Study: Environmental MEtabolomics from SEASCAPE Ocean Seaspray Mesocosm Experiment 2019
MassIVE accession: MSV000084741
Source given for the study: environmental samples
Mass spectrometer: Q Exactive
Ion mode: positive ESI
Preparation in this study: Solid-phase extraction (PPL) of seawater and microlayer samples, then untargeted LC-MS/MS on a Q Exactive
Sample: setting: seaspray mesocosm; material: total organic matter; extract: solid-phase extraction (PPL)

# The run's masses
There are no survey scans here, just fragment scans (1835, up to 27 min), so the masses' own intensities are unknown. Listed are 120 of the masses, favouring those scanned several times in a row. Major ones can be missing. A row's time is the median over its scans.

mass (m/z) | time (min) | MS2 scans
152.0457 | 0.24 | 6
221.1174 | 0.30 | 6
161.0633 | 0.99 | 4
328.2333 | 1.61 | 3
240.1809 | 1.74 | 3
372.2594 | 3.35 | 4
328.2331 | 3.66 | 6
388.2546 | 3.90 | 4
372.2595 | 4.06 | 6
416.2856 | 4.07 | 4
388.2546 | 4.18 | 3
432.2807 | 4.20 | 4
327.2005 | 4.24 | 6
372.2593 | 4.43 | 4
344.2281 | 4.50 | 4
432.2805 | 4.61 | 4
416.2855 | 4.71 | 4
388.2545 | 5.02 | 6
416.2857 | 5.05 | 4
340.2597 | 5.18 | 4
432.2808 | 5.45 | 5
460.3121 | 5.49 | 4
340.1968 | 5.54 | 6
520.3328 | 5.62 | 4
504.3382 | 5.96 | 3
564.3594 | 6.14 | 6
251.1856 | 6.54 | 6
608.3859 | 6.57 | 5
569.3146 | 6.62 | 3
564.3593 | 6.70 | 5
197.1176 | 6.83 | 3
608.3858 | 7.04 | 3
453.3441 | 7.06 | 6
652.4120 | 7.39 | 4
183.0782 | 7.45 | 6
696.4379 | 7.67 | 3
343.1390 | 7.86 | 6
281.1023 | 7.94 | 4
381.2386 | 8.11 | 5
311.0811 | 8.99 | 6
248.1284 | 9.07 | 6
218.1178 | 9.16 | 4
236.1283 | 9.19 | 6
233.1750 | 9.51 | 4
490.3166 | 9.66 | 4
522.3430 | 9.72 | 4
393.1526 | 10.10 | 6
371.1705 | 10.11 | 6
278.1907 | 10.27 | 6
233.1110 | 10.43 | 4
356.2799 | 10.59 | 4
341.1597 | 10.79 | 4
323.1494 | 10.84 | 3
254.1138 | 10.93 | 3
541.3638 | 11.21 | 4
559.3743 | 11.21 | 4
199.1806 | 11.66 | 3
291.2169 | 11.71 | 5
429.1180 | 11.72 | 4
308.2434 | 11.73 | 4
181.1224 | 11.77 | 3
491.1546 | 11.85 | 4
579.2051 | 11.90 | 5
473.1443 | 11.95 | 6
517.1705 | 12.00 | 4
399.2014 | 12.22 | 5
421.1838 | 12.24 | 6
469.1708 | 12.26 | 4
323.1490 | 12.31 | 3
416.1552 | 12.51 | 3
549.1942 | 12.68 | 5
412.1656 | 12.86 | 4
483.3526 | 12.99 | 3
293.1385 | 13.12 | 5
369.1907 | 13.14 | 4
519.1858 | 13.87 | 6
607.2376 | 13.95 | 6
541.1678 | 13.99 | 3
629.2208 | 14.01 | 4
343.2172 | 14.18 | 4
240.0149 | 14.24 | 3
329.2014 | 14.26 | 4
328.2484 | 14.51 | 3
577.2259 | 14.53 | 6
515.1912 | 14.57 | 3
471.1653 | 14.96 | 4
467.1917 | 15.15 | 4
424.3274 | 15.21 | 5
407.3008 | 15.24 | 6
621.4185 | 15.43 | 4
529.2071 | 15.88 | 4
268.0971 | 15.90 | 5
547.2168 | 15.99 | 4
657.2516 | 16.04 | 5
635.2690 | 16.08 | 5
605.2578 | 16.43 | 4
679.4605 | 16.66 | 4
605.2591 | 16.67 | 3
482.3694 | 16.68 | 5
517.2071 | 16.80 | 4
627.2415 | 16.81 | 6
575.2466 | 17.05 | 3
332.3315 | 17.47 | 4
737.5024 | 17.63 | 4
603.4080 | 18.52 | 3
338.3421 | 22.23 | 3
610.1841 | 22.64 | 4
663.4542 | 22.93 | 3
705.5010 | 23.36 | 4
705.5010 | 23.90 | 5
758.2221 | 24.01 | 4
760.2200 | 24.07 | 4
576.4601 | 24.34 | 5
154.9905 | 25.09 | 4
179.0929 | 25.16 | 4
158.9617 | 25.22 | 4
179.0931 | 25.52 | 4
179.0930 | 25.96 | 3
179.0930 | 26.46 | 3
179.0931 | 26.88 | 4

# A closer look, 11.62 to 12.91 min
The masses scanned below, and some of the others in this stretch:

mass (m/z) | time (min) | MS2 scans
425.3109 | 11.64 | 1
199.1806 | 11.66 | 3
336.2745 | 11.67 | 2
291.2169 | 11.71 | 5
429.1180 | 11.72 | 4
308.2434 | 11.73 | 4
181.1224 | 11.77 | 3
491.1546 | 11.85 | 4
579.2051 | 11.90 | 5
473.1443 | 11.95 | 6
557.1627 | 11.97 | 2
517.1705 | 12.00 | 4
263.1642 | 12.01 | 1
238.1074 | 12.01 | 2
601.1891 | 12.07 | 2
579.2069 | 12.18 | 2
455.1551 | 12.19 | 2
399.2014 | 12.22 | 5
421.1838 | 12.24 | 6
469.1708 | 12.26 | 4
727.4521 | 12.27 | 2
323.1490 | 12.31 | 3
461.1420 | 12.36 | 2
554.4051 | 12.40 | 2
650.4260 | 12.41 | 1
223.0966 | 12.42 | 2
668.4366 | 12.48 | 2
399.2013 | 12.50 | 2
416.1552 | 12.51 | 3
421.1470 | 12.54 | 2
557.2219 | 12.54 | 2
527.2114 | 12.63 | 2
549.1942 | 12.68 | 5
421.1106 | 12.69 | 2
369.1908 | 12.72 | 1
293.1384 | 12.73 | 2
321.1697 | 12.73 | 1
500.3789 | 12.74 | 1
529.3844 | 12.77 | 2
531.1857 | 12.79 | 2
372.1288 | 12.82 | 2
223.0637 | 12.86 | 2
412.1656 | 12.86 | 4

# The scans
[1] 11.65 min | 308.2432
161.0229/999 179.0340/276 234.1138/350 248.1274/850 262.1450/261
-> Ion formula C15H34NO5+; adduct and structure open. This ion alone may not settle the call.

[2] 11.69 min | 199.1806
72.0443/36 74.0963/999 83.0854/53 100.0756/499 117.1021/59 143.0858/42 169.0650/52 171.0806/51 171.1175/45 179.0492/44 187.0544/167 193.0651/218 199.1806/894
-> Likely formula C11H22N2O ([M+H]+, ion C11H23N2O+). Estimated probability 0.91. Likely class: Organic carbonic acids and derivatives. This scan alone may not settle the call.
Assigned peaks: m/z 199.1806 C11H23N2O+ (precursor); m/z 117.1021 C5H13N2O+; m/z 100.0756 C5H10NO+; m/z 83.0854 C6H11+; m/z 74.0963 C4H12N+
Candidates for C11H22N2O [M+H]+, with the chance of each: 3-cyclohexyl-1,1-diethylurea, CCN(CC)C(=O)NC1CCCCC1: 41%; other: 59%

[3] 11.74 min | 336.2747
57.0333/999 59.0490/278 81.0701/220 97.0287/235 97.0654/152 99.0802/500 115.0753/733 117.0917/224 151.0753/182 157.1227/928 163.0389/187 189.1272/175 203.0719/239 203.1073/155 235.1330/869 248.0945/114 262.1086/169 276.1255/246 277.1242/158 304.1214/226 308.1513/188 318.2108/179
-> Likely formula C17H34O5 ([M+NH4]+, ion C17H38NO5+). Estimated probability 0.77.
Assigned peaks: m/z 157.1227 C9H17O2+; m/z 151.0753 C9H11O2+; m/z 117.0917 C6H13O2+; m/z 115.0753 C6H11O2+; m/z 99.0802 C6H11O+; m/z 97.0654 C6H9O+; m/z 97.0287 C5H5O2+; m/z 81.0701 C6H9+; m/z 59.0490 C3H7O+; m/z 57.0333 C3H5O+

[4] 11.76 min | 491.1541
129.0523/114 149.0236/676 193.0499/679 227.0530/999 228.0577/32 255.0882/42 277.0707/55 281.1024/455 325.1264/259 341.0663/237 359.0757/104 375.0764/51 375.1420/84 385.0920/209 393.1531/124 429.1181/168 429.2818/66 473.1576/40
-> Likely formula C22H28O11 ([M+Na]+, ion C22H28NaO11+). This scan alone may not settle the call. Estimated probability 0.84.
Assigned peaks: m/z 393.1531 C18H26NaO8+; m/z 385.0920 C20H17O8+; m/z 375.1420 C18H24NaO7+; m/z 325.1264 C14H22NaO7+; m/z 281.1024 C14H17O6+; m/z 277.0707 C14H13O6+; m/z 227.0530 C8H12NaO6+; m/z 193.0499 C10H9O4+; m/z 149.0236 C8H5O3+; m/z 129.0523 C4H10NaO3+

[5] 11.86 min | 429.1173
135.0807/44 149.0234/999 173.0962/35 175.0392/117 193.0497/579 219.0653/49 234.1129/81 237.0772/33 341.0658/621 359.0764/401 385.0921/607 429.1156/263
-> Likely formula C22H20O9 ([M+H]+, ion C22H21O9+). Estimated probability 0.85. Likely class: Carboxylic acids and derivatives.
Assigned peaks: m/z 429.1156 C22H21O9+ (precursor); m/z 385.0921 C20H17O8+; m/z 359.0764 C18H15O8+; m/z 341.0658 C18H13O7+; m/z 219.0653 C12H11O4+; m/z 193.0497 C10H9O4+; m/z 175.0392 C10H7O3+; m/z 149.0234 C8H5O3+; m/z 135.0807 C9H11O+
Candidates for C22H20O9 [M+H]+, with the chance of each: O=C1OCCOCCOC(=O)c2cccc(c2)C(=O)OCCOC(=O)c2cccc1c2: 27%; O=C1OCCOCCOC(=O)c2ccc(cc2)C(=O)OCCOC(=O)c2ccc1cc2: 27%; other: 46%

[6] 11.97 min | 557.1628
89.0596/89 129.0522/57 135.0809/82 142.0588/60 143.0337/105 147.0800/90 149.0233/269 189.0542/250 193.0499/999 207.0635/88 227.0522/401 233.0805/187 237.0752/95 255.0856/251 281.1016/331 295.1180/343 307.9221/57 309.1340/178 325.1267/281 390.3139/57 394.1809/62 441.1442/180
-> Ion formula probably C26H30NaO12+. This scan alone may not settle the call. Estimated probability 0.77.
Assigned peaks: m/z 325.1267 C14H22NaO7+; m/z 309.1340 C16H21O6+; m/z 295.1180 C15H19O6+; m/z 281.1016 C14H17O6+; m/z 255.0856 C12H15O6+; m/z 237.0752 C12H13O5+; m/z 233.0805 C13H13O4+; m/z 227.0522 C8H12NaO6+; m/z 207.0635 C9H12NaO4+; m/z 193.0499 C10H9O4+; m/z 189.0542 C11H9O3+; m/z 149.0233 C8H5O3+; m/z 147.0800 C10H11O+; m/z 143.0337 C6H7O4+; m/z 135.0809 C9H11O+; m/z 129.0522 C4H10NaO3+; m/z 89.0596 C4H9O2+

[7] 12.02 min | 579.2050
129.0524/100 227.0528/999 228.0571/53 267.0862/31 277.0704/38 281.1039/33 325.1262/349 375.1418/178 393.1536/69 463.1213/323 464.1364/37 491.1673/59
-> Likely formula C26H36O13 ([M+Na]+, ion C26H36NaO13+). This scan alone may not settle the call. Estimated probability 0.88.
Assigned peaks: m/z 463.1213 C20H24NaO11+; m/z 393.1536 C20H25O8+; m/z 375.1418 C18H24NaO7+; m/z 325.1262 C14H22NaO7+; m/z 227.0528 C8H12NaO6+; m/z 129.0524 C4H10NaO3+

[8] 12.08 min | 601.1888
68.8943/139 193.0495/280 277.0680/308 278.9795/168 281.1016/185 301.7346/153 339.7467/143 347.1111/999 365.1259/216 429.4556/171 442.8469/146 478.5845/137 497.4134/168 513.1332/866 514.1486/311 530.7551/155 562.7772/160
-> Ion formula C28H34NaO13+; adduct and structure open. This scan alone may not settle the call.

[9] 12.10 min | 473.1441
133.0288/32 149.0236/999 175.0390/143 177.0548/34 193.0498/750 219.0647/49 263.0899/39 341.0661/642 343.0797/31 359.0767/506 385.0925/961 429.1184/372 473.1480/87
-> Tentatively O=C1OCCOCCOC(=O)c2cccc(c2)C(=O)OCCOCCOC(=O)c2cccc1c2 or a related isomer (C24H24O10, [M+H]+). Estimated probability 0.52. Likely class: Carboxylic acids and derivatives.
Assigned peaks: m/z 473.1480 C24H25O10+ (precursor); m/z 429.1184 C22H21O9+; m/z 385.0925 C20H17O8+; m/z 359.0767 C18H15O8+; m/z 341.0661 C18H13O7+; m/z 219.0647 C12H11O4+; m/z 193.0498 C10H9O4+; m/z 175.0390 C10H7O3+; m/z 149.0236 C8H5O3+

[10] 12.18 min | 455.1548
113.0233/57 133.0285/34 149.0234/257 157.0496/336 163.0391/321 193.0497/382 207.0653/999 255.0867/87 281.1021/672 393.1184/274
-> Ion formula probably C21H27O11+. Estimated probability 0.77.
Assigned peaks: m/z 393.1184 C19H21O9+; m/z 281.1021 C14H17O6+; m/z 255.0867 C12H15O6+; m/z 207.0653 C11H11O4+; m/z 193.0497 C10H9O4+; m/z 163.0391 C9H7O3+; m/z 157.0496 C7H9O4+; m/z 149.0234 C8H5O3+; m/z 113.0233 C5H5O3+

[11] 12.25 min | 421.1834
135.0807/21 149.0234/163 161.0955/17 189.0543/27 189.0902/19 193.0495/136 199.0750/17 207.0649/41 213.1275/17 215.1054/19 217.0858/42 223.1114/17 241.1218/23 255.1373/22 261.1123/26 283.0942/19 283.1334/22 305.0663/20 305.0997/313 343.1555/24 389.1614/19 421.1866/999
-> Low-mass fragments fit 135.0807 C9H11O+.

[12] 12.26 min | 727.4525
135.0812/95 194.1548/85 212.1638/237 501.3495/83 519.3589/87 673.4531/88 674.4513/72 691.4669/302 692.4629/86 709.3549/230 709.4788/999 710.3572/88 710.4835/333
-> Ion formula probably C41H63N2O9+. This scan alone may not settle the call.

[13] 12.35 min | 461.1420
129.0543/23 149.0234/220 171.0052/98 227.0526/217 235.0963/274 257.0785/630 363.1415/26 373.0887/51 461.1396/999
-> Likely formula C21H26O10 ([M+Na]+, ion C21H26NaO10+). Estimated probability 0.85.
Assigned peaks: m/z 461.1396 C21H26NaO10+ (precursor); m/z 373.0887 C17H18NaO8+; m/z 363.1415 C17H24NaO7+; m/z 257.0785 C13H14NaO4+; m/z 235.0963 C13H15O4+; m/z 227.0526 C8H12NaO6+; m/z 149.0234 C8H5O3+

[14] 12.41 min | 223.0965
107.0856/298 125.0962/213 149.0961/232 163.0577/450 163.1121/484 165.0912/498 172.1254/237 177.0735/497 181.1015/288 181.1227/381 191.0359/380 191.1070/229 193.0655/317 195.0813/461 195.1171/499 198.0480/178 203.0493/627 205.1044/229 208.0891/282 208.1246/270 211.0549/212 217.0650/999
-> Ion formula C12H15O4+; adduct and structure open. This scan alone may not settle the call.

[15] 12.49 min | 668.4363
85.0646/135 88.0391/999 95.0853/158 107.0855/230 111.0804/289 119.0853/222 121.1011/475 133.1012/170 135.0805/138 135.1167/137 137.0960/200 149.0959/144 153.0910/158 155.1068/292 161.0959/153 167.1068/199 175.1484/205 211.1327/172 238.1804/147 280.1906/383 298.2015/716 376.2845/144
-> Ion formula probably C36H62NO10+. Estimated probability 0.85.
Assigned peaks: m/z 376.2845 C23H38NO3+; m/z 298.2015 C16H28NO4+; m/z 280.1906 C16H26NO3+; m/z 238.1804 C14H24NO2+; m/z 211.1327 C12H19O3+; m/z 175.1484 C13H19+; m/z 167.1068 C10H15O2+; m/z 161.0959 C11H13O+; m/z 155.1068 C9H15O2+; m/z 153.0910 C9H13O2+; m/z 149.0959 C10H13O+; m/z 137.0960 C9H13O+; m/z 135.1167 C10H15+; m/z 135.0805 C9H11O+; m/z 133.1012 C10H13+; m/z 121.1011 C9H13+; m/z 119.0853 C9H11+; m/z 111.0804 C7H11O+; m/z 107.0855 C8H11+; m/z 95.0853 C7H11+; m/z 88.0391 C3H6NO2+; m/z 85.0646 C5H9O+

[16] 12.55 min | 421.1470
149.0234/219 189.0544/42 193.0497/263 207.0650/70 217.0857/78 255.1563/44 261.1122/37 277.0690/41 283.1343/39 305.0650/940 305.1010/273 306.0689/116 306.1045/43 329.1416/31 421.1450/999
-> Likely formula C19H26O9 ([M+Na]+, ion C19H26NaO9+).

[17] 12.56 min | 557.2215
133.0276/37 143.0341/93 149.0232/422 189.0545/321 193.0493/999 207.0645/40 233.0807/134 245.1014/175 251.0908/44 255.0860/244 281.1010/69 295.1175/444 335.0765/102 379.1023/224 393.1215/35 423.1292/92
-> Ion formula probably C26H37O13+. Estimated probability 0.67.
Assigned peaks: m/z 423.1292 C20H23O10+; m/z 379.1023 C18H19O9+; m/z 335.0765 C16H15O8+; m/z 295.1175 C15H19O6+; m/z 281.1010 C14H17O6+; m/z 255.0860 C12H15O6+; m/z 251.0908 C13H15O5+; m/z 245.1014 C11H17O6+; m/z 233.0807 C13H13O4+; m/z 207.0645 C11H11O4+; m/z 193.0493 C10H9O4+; m/z 189.0545 C11H9O3+; m/z 149.0232 C8H5O3+; m/z 143.0341 C6H7O4+

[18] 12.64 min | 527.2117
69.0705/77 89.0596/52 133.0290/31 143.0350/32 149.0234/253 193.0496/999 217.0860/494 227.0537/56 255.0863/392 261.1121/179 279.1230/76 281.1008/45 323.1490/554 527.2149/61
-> Ion formula probably C25H35O12+. This ion alone may not settle the call. Estimated probability 0.72.
Assigned peaks: m/z 527.2149 C25H35O12+ (precursor); m/z 323.1490 C17H23O6+; m/z 279.1230 C15H19O5+; m/z 261.1121 C15H17O4+; m/z 255.0863 C12H15O6+; m/z 217.0860 C13H13O3+; m/z 193.0496 C10H9O4+; m/z 149.0234 C8H5O3+; m/z 89.0596 C4H9O2+; m/z 69.0705 C5H9+

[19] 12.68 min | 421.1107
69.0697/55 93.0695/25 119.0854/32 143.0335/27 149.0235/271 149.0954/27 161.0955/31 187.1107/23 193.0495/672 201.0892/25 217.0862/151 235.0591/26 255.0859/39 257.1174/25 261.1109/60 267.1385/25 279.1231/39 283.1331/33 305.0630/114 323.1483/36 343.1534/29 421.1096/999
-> Likely formula C18H22O10 ([M+Na]+, ion C18H22NaO10+). This ion alone may not settle the call. Estimated probability 0.86.
Assigned peaks: m/z 421.1096 C18H22NaO10+ (precursor); m/z 305.0630 C13H14NaO7+; m/z 279.1231 C15H19O5+; m/z 255.0859 C12H15O6+; m/z 217.0862 C13H13O3+; m/z 193.0495 C10H9O4+; m/z 161.0955 C11H13O+; m/z 149.0235 C8H5O3+; m/z 119.0854 C9H11+; m/z 69.0697 C5H9+

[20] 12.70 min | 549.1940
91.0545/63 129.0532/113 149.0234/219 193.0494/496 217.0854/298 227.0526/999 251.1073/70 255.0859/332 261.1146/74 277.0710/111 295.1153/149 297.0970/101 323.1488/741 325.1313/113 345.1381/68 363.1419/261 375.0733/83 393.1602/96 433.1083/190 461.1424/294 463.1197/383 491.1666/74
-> Likely formula C25H34O12 ([M+Na]+, ion C25H34NaO12+). Estimated probability 0.87.
Assigned peaks: m/z 463.1197 C20H24NaO11+; m/z 461.1424 C21H26NaO10+; m/z 363.1419 C17H24NaO7+; m/z 345.1381 C12H25O11+; m/z 323.1488 C17H23O6+; m/z 297.0970 C14H17O7+; m/z 295.1153 C13H20NaO6+; m/z 277.0710 C14H13O6+; m/z 255.0859 C12H15O6+; m/z 251.1073 C17H15O2+; m/z 227.0526 C8H12NaO6+; m/z 217.0854 C13H13O3+; m/z 193.0494 C10H9O4+; m/z 149.0234 C8H5O3+; m/z 129.0532 C4H10NaO3+; m/z 91.0545 C7H7+

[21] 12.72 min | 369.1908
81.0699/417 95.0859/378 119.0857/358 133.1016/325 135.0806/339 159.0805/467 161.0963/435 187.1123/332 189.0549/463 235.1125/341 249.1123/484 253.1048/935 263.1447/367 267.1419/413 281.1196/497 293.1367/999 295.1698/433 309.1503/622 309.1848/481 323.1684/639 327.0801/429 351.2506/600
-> Ion formula probably C19H29O7+.

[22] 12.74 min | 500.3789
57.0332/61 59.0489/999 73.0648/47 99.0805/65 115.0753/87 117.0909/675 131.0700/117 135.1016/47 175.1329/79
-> [M+NH4]+ of C24H50O9, probably PPG (8), CC(O)COC(C)COC(C)COC(C)COC(C)COC(C)COC(C)COC(C)CO. Estimated probability 0.70. Likely class: Organooxygen compounds.
Assigned peaks: m/z 175.1329 C9H19O3+; m/z 135.1016 C6H15O3+; m/z 131.0700 C6H11O3+; m/z 117.0909 C6H13O2+; m/z 115.0753 C6H11O2+; m/z 99.0805 C6H11O+; m/z 73.0648 C4H9O+; m/z 59.0489 C3H7O+; m/z 57.0332 C3H5O+
Candidates for C24H50O9 [M+NH4]+, with the chance of each: PPG (8), CC(O)COC(C)COC(C)COC(C)COC(C)COC(C)COC(C)COC(C)CO: 70%; CC(O)COC(C)COC(C)COC(C)COCC(C)OCC(C)OCC(C)OCC(C)O: 6%; other: 24%

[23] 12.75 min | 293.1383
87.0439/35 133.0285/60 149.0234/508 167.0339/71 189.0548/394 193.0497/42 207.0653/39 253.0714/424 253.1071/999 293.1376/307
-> Ion formula probably C16H21O5+. Estimated probability 0.78.
Assigned peaks: m/z 293.1376 C16H21O5+ (precursor); m/z 253.1071 C13H17O5+; m/z 193.0497 C10H9O4+; m/z 189.0548 C11H9O3+; m/z 167.0339 C8H7O4+; m/z 149.0234 C8H5O3+; m/z 133.0285 C8H5O2+

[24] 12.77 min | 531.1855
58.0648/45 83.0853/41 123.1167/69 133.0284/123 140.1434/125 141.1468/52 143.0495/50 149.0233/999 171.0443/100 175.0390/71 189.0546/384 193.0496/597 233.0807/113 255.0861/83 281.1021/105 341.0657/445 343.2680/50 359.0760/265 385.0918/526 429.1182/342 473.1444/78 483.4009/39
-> Ion formula probably C27H31O11+. Estimated probability 0.64.
Assigned peaks: m/z 473.1444 C24H25O10+; m/z 429.1182 C22H21O9+; m/z 385.0918 C20H17O8+; m/z 359.0760 C18H15O8+; m/z 341.0657 C18H13O7+; m/z 281.1021 C14H17O6+; m/z 255.0861 C12H15O6+; m/z 233.0807 C13H13O4+; m/z 193.0496 C10H9O4+; m/z 189.0546 C11H9O3+; m/z 175.0390 C10H7O3+; m/z 171.0443 C11H7O2+; m/z 149.0233 C8H5O3+; m/z 143.0495 C10H7O+; m/z 133.0284 C8H5O2+; m/z 123.1167 C9H15+; m/z 83.0853 C6H11+

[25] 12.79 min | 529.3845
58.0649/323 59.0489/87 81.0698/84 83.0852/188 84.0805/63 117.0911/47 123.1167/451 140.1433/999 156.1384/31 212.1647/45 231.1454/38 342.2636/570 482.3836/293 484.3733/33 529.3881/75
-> Likely formula C28H52N2O7 ([M+H]+, ion C28H53N2O7+). Estimated probability 0.85.
Assigned peaks: m/z 529.3881 C28H53N2O7+ (precursor); m/z 342.2636 C19H36NO4+; m/z 212.1647 C12H22NO2+; m/z 140.1433 C9H18N+; m/z 123.1167 C9H15+; m/z 117.0911 C6H13O2+; m/z 84.0805 C5H10N+; m/z 83.0852 C6H11+; m/z 81.0698 C6H9+; m/z 59.0489 C3H7O+; m/z 58.0649 C3H8N+

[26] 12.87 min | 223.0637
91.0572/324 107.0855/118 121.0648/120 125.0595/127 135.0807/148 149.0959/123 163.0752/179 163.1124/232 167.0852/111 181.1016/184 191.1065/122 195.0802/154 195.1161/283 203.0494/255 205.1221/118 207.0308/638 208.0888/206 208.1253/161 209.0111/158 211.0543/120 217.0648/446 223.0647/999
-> Low-mass fragments fit 135.0807 C9H11O+, 121.0648 C8H9O+, 107.0855 C8H11+.

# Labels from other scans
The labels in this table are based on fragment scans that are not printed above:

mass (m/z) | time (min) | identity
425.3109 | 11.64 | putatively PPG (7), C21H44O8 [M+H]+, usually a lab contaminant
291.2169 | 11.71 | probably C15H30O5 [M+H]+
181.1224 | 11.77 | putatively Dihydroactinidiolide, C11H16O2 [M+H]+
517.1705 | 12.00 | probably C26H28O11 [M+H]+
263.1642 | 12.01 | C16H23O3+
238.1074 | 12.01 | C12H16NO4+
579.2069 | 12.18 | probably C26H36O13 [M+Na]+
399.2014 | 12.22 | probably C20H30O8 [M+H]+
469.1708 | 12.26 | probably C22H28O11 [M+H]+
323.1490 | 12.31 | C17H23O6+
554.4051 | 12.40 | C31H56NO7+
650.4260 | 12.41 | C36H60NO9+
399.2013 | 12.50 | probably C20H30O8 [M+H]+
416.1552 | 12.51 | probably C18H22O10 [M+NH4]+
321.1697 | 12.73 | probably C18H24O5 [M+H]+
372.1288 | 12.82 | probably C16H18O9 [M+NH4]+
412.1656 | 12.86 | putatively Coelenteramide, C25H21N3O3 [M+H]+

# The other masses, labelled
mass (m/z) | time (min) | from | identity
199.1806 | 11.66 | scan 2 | probably C11H22N2O [M+H]+
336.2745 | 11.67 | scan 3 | probably C17H34O5 [M+NH4]+
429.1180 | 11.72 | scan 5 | probably C22H20O9 [M+H]+
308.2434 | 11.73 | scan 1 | probably C15H34NO5+
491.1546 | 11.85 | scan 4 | probably C22H28O11 [M+Na]+
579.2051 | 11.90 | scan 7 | probably C26H36O13 [M+Na]+
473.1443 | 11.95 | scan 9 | tentatively O=C1OCCOCCOC(=O)c2cccc(c2)C(=O)OCCOCCOC(=O)c2cccc1c2 or an isomer, C24H24O10 [M+H]+, usually a lab contaminant
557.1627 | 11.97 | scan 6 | tentatively C26H30NaO12+
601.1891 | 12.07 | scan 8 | probably C28H34NaO13+
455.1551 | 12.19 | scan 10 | tentatively C21H27O11+
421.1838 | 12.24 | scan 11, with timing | probably [M+Na]+ of the molecule that gives 399.2014 (C20H30O8)
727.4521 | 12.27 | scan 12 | tentatively C41H63N2O9+
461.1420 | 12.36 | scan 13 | probably C21H26O10 [M+Na]+
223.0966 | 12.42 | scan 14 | probably C12H15O4+
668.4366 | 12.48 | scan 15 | tentatively C36H62NO10+
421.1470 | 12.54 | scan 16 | probably C19H26O9 [M+Na]+
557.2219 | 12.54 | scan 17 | tentatively C26H37O13+
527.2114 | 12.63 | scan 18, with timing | probably [M+H]+ of the molecule that gives 549.1942 (C25H34O12)
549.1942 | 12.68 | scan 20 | probably C25H34O12 [M+Na]+
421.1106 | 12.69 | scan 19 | probably C18H22O10 [M+Na]+
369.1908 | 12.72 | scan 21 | tentatively C19H29O7+
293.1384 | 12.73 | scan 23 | tentatively C16H21O5+
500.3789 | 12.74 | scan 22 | likely PPG (8), C24H50O9 [M+NH4]+, usually a lab contaminant
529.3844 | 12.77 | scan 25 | probably C28H52N2O7 [M+H]+
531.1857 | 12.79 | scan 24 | tentatively C27H31O11+
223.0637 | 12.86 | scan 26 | no label

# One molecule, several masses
- At 12.22 min, 2 masses probably come from one molecule, C20H30O8: 399.2014 [M+H]+ and 421.1838 [M+Na]+.
- At 12.68 min, 2 masses probably come from one molecule, C25H34O12: 549.1942 [M+Na]+ and 527.2114 [M+H]+.